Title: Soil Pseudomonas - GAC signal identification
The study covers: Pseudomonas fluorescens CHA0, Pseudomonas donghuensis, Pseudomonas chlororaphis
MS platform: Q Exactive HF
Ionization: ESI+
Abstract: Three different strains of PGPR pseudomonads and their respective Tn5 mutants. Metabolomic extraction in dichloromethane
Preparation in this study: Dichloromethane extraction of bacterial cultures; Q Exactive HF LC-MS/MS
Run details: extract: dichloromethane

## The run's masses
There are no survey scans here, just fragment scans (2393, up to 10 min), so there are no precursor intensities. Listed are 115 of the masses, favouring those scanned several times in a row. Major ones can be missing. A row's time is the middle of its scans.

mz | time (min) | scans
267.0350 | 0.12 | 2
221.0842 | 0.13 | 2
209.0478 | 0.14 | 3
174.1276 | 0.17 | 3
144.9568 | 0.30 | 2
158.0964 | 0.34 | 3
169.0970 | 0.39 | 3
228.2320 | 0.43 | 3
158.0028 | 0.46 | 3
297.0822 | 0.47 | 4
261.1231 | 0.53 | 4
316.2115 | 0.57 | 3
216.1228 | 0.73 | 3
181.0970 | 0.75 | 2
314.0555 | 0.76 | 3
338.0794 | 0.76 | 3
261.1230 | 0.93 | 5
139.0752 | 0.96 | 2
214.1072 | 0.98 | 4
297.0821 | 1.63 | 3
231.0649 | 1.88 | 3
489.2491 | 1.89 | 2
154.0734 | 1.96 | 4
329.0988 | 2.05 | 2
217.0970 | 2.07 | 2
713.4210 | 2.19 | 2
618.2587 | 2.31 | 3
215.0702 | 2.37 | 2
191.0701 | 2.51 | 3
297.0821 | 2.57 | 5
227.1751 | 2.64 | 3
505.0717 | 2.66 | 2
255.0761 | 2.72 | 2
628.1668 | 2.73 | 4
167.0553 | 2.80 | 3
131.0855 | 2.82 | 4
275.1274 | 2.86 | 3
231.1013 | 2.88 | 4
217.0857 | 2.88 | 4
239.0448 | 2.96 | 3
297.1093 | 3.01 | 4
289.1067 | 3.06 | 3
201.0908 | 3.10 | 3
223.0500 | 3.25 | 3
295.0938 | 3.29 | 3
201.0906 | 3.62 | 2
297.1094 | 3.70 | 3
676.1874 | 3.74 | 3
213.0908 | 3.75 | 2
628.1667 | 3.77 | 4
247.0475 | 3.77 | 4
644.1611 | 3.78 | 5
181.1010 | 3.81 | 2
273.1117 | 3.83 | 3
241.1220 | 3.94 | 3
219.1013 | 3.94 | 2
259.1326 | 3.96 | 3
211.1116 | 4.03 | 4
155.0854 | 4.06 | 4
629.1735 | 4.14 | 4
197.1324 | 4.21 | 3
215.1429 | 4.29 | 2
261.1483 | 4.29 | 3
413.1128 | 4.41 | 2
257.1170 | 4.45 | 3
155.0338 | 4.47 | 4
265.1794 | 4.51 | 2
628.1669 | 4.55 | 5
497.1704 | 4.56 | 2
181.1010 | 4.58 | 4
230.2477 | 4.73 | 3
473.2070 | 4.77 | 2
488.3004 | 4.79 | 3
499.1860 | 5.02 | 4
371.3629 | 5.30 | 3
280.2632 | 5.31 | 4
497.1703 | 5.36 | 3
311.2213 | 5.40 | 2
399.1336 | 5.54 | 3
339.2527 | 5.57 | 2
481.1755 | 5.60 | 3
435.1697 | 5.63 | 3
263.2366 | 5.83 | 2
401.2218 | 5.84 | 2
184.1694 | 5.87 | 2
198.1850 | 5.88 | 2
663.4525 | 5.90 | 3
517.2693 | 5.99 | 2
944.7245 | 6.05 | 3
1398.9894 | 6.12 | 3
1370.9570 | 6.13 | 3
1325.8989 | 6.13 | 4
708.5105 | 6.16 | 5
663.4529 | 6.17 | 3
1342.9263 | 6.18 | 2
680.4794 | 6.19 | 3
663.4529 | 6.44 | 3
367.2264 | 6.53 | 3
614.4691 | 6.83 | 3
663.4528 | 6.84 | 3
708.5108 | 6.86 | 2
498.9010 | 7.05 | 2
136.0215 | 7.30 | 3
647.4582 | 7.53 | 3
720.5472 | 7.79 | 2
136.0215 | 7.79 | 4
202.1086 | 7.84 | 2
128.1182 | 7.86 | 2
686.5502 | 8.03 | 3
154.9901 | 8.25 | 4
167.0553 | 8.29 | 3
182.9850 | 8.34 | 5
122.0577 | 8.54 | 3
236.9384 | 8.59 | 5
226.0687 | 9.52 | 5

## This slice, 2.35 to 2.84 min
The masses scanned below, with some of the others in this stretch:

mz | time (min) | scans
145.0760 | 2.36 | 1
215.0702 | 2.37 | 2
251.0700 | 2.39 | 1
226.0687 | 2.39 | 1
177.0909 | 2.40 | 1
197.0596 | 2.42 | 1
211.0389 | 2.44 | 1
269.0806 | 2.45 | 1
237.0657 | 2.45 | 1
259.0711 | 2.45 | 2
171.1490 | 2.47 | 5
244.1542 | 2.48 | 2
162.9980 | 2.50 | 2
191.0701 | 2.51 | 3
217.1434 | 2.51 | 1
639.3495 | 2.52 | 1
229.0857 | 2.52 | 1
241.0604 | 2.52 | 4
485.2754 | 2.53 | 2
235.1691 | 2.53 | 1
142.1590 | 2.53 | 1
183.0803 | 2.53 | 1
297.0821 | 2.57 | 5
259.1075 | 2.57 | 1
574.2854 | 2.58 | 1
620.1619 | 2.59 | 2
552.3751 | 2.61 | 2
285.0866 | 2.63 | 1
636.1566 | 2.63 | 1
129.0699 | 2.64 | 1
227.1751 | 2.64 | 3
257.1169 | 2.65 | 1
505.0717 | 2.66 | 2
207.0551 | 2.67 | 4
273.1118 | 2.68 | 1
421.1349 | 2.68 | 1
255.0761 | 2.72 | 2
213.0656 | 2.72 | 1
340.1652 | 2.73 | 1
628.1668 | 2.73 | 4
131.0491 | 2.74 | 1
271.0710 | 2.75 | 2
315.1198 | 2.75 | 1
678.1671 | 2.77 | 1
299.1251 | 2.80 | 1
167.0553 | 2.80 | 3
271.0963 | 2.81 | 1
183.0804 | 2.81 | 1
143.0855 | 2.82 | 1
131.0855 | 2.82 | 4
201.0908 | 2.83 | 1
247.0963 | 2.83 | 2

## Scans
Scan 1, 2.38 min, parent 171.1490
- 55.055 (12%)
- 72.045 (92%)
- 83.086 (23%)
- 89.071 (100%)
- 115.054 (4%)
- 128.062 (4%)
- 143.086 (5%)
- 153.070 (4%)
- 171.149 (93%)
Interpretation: Peaks explained: 89.071 C3H9N2O+, 72.045 C3H6NO+. Likely formula C9H18N2O ([M+H]+, ion C9H19N2O+).
Structure candidates for C9H18N2O [M+H]+, most likely first: 0.28 3-Cyclohexyl-1,1-dimethylurea, CN(C)C(=O)NC1CCCCC1; 0.72 something else

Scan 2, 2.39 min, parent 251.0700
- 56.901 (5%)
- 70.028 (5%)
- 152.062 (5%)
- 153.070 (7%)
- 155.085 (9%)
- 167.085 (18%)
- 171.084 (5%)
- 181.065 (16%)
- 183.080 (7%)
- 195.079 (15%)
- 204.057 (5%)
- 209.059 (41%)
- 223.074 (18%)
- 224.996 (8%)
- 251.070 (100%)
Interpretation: Mass differences fit C2H2O to 209.059. Ion formula probably C16H11O3+. Another ion of the same compound would help confirm this.

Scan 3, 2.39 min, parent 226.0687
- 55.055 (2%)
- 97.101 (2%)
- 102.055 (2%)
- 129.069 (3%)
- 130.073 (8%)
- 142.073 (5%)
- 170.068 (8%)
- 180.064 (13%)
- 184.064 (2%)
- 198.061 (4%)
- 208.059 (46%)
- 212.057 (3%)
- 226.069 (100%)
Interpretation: Mass differences fit H2O to 208.059, CH2O2 to 180.064. The ion is C13H9N2O2+. What was isolated is the M+1 isotope of that ion.

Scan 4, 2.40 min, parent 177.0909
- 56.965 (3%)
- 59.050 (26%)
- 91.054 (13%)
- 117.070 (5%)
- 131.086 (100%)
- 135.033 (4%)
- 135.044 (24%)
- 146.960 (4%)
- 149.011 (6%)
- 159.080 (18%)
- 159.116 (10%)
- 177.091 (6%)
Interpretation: Mass differences fit H2O to 159.080, C3H6 to 135.044, CH2O2 to 131.086. Likely formula C11H12O2 ([M+H]+, ion C11H13O2+).

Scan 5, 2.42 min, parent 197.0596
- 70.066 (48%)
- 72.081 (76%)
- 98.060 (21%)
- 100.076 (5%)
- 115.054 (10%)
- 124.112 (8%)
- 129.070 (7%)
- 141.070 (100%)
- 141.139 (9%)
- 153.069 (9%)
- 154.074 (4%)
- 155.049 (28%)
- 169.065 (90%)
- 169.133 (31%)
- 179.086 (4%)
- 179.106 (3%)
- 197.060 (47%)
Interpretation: Mass differences fit CO to 169.065, C2H2O to 155.049. Small ions: 141.070 C11H9+, 115.054 C9H7+, 72.081 C4H10N+, 70.066 C4H8N+. Commonly read as 70.066 (proline immonium), though other structures fit. No confident formula. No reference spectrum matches.

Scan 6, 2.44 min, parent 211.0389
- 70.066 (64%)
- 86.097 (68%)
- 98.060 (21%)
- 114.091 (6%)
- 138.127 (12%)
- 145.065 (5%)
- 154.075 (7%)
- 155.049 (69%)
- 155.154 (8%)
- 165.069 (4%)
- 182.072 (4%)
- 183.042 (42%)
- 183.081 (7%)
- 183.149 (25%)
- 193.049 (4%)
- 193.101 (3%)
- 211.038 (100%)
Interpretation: Small ions: 145.065 C10H9O+, 70.066 C4H8N+. Commonly read as 70.066 (proline immonium), though other structures fit. No confident formula. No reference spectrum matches.

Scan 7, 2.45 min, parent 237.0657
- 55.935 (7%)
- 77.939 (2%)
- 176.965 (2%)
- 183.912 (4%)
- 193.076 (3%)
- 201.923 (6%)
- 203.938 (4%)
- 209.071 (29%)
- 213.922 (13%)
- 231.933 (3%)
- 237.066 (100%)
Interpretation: Mass differences fit CO to 209.071, CO2 to 193.076. Ion formula probably C14H9N2O2+. Another ion of the same compound would help confirm this.

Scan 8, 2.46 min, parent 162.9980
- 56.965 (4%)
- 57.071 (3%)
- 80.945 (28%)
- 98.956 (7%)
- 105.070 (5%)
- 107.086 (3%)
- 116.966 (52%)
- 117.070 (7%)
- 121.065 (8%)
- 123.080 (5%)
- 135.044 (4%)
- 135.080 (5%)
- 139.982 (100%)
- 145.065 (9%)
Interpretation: Likely inorganic or metal-containing ion.

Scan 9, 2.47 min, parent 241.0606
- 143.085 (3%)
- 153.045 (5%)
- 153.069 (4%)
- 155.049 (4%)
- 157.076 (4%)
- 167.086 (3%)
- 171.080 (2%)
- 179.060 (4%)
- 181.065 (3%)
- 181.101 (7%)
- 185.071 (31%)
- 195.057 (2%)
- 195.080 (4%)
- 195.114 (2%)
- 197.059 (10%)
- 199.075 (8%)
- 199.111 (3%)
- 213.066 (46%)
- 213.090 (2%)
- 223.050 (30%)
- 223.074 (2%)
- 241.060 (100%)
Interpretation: Likely formula C13H8N2O3 ([M+H]+, ion C13H9N2O3+).

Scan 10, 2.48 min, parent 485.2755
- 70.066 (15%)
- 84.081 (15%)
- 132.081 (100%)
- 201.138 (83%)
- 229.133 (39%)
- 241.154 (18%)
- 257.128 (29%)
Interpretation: The ion is C26H37N4O5+.

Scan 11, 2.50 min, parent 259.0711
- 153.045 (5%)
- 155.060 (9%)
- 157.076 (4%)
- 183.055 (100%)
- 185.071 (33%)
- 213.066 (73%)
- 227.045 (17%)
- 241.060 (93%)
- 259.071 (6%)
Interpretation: The ion is C13H11N2O4+.

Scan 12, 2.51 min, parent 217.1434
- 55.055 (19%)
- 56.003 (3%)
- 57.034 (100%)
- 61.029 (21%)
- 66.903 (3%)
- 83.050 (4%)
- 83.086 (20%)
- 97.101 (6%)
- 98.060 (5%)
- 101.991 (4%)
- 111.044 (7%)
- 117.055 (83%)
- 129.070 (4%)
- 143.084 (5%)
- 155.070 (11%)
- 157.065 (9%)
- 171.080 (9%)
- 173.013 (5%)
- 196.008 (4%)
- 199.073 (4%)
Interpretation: Fragment formulas: 117.055 C5H9O3+, 57.034 C3H5O+. Likely formula C11H20O4 ([M+H]+, ion C11H21O4+).

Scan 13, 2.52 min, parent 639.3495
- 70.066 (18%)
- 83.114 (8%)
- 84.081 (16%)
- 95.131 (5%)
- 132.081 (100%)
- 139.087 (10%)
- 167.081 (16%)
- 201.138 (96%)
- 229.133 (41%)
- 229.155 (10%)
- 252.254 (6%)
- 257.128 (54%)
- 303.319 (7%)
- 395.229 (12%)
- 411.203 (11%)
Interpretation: Fragments: 201.138 C13H17N2+, 132.081 C9H10N+, 70.066 C4H8N+. Likely formula C33H46N6O7 ([M+H]+, ion C33H47N6O7+).

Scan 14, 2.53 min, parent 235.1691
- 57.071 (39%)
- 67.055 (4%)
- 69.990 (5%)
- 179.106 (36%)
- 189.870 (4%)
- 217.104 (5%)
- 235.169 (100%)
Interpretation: Mass differences fit C4H8 to 179.106. Fragment formulas: 179.106 C11H15O2+, 67.055 C5H7+, 57.071 C4H9+. [M+H]+ of C15H22O2; best candidate, uncertain: 3,5-Ditert-butyl-4-hydroxybenzaldehyde, CC(C)(C)c1cc(C=O)cc(C(C)(C)C)c1O.
Structure candidates for C15H22O2 [M+H]+, most likely first: 0.52 3,5-Ditert-butyl-4-hydroxybenzaldehyde, CC(C)(C)c1cc(C=O)cc(C(C)(C)C)c1O; 0.05 3,5-Di-tert-butylsalicylaldehyde, CC(C)(C)c1cc(C=O)c(O)c(C(C)(C)C)c1; 0.43 something else

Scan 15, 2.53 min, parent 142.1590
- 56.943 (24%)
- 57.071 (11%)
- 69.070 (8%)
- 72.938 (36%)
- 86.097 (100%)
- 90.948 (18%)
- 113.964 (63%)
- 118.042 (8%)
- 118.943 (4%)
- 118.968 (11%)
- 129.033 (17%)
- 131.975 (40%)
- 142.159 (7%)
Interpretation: Mass differences fit C4H8 to 86.097. The ion is C9H20N+. Much of the strong signal is not assigned to this ion.

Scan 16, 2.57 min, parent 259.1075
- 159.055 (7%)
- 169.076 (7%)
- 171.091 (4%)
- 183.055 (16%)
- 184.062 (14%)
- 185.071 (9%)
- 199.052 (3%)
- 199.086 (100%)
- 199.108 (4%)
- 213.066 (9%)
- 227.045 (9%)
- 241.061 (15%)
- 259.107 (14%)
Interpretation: Fragments: 213.066 C12H9N2O2+, 199.086 C12H11N2O+, 183.055 C11H7N2O+. The ion is C14H15N2O3+.

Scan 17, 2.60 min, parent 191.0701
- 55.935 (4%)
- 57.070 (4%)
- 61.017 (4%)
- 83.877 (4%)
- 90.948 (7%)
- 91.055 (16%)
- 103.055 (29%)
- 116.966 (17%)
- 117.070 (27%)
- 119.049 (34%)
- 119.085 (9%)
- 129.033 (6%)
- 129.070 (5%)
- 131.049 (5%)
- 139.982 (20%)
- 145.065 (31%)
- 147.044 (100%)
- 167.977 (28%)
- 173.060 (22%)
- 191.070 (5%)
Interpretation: Fragment formulas: 147.044 C9H7O2+, 119.049 C8H7O+. The ion is C11H11O3+.

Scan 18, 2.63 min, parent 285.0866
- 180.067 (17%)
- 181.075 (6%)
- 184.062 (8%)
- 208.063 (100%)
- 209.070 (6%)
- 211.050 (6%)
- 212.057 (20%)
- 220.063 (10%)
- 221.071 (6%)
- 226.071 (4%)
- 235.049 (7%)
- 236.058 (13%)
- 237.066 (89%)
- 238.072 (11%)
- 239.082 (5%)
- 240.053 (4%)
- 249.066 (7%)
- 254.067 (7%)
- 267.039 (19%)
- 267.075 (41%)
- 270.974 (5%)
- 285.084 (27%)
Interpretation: Likely formula C15H12N2O4 ([M+H]+, ion C15H13N2O4+).
Structure candidates for C15H12N2O4 [M+H]+, most likely first: 0.21 Griseoluteic acid, COc1ccc(CO)c2nc3cccc(C(=O)O)c3nc12; 0.20 O=C(O)CN1c2ccccc2Nc2c(C(=O)O)cccc21; 0.05 5-(2-hydroxyacetyl)-5,10-dihydrophenazine-1-carboxylic acid, O=C(O)c1cccc2c1Nc1ccccc1N2C(=O)CO; 0.54 something else

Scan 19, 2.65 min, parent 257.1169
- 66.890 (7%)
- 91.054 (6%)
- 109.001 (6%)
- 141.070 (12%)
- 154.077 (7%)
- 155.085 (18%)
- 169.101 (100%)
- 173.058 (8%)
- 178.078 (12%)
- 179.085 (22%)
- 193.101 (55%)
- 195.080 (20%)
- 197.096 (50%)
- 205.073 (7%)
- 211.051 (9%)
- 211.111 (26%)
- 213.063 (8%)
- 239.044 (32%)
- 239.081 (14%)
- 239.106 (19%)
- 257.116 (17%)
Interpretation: The ion is C16H17O3+.
Structure candidates, most likely first: 0.03 2-(6-oxo-7,8,9,10-tetrahydrophenanthren-8a-yl)acetic acid, O=C(O)CC12CCC(=O)C=C1c1ccccc1CC2 as [M+H]+; 0.03 3-[1-(2-carboxyethyl)-4H-naphthalen-1-yl]propanoic acid, O=C(O)CCC1(CCC(=O)O)C=CCc2ccccc21 as [M+H-H2O]+; 0.03 2-(4-methyl-1,2-dihydrobenzo[f]isochromen-4-yl)acetic acid, CC1(CC(=O)O)OCCc2c1ccc1ccccc21 as [M+H]+; 0.03 O=C(O)CC1CC2CCc3ccccc3C2=CC1=O as [M+H]+; 0.88 something else

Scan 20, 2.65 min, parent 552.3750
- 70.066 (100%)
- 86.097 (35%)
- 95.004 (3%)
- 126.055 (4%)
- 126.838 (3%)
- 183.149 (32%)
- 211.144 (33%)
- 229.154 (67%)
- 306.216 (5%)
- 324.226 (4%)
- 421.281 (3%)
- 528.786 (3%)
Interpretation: Peaks explained: 229.154 C11H21N2O3+, 70.066 C4H8N+. Likely formula C28H49N5O6 ([M+H]+, ion C28H50N5O6+).
Structure candidates for C28H49N5O6 [M+H]+, most likely first: 0.22 CC(C)CC(N)C(=O)N1CCCC1C(=O)NC(CC(C)C)C(=O)N1CCCC1C(=O)NC(CC(C)C)C(=O)O; 0.14 CCC(C)C(N)C(=O)N1CCCC1C(=O)NC(C(=O)N1CCCC1C(=O)NC(C(=O)O)C(C)CC)C(C)CC (in silico); 0.64 something else

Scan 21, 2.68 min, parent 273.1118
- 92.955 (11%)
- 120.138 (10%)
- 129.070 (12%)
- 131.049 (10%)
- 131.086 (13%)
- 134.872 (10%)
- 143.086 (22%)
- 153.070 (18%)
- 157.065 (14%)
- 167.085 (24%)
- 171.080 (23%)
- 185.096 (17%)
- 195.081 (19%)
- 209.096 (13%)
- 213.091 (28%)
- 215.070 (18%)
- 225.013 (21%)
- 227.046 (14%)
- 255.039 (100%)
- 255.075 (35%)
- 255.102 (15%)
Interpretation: Mass differences fit H2O to 255.102, C2H4O2 to 213.091, CH2O2 + H2O to 209.096. Ion formula probably C16H17O4+.

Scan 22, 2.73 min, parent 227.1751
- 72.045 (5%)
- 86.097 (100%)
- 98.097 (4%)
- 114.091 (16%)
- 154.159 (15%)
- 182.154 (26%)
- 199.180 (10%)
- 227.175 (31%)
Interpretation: The ion is C12H23N2O2+. Likely class: Carboxylic acids and derivatives.

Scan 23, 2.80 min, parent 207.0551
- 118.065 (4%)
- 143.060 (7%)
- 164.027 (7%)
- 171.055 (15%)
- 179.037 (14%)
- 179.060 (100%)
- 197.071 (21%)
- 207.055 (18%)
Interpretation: [M+H-H2O]+ of C13H8N2O2: phenazine-1-carboxylic acid, O=C(O)c1cccc2nc3ccccc3nc12.
Structure candidates for C13H8N2O2 [M+H-H2O]+, most likely first: 0.93 phenazine-1-carboxylic acid, O=C(O)c1cccc2nc3ccccc3nc12; 0.07 something else

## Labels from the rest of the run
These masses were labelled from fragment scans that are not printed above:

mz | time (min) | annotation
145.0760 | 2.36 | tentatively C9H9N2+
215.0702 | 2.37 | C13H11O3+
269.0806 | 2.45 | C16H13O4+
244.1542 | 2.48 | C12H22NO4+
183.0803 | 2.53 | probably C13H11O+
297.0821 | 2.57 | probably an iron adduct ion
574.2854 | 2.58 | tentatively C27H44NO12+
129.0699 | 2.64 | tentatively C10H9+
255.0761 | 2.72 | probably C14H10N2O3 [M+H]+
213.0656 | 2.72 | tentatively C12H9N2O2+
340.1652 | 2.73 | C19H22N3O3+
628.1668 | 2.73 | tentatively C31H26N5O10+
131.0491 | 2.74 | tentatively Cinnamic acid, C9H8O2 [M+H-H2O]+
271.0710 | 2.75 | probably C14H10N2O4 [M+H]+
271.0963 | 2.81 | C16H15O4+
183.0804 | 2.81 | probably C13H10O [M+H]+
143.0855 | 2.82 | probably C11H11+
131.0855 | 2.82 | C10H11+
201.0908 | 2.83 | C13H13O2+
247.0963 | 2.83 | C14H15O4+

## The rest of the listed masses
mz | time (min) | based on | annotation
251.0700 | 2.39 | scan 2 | tentatively C16H11O3+
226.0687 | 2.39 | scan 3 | perhaps an isotope peak of C13H9N2O2+
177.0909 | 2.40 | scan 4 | probably C11H12O2 [M+H]+
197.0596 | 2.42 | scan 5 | unknown
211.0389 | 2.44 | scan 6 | unknown
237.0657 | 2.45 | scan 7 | tentatively C14H9N2O2+
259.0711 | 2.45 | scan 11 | C13H11N2O4+
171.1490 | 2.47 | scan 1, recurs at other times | probably C9H18N2O [M+H]+ (perhaps background, or a peak's tail)
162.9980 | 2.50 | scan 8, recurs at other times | probably an inorganic or metal-containing ion (perhaps background, or a peak's tail)
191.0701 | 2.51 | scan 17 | C11H11O3+
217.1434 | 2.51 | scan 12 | probably C11H20O4 [M+H]+
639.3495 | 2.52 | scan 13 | probably C33H46N6O7 [M+H]+
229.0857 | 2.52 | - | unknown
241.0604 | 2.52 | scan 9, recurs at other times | probably C13H8N2O3 [M+H]+ (perhaps background, or a peak's tail)
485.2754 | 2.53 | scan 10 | C26H37N4O5+
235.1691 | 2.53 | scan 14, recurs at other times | tentatively 3,5-Ditert-butyl-4-hydroxybenzaldehyde, C15H22O2 [M+H]+, usually a lab contaminant (perhaps background, or a peak's tail)
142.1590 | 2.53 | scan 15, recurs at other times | probably C9H20N+ (the spectrum may be mixed) (perhaps background, or a peak's tail)
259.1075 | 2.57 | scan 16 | C14H15N2O3+
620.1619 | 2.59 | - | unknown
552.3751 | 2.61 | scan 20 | probably C28H49N5O6 [M+H]+
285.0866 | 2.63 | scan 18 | probably C15H12N2O4 [M+H]+
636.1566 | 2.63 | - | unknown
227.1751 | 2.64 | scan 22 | C12H23N2O2+
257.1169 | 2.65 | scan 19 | C16H17O3+
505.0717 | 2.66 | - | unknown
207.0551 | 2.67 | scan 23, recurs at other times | phenazine-1-carboxylic acid, C13H8N2O2 [M+H-H2O]+ (perhaps background, or a peak's tail)
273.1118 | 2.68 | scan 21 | tentatively C16H17O4+
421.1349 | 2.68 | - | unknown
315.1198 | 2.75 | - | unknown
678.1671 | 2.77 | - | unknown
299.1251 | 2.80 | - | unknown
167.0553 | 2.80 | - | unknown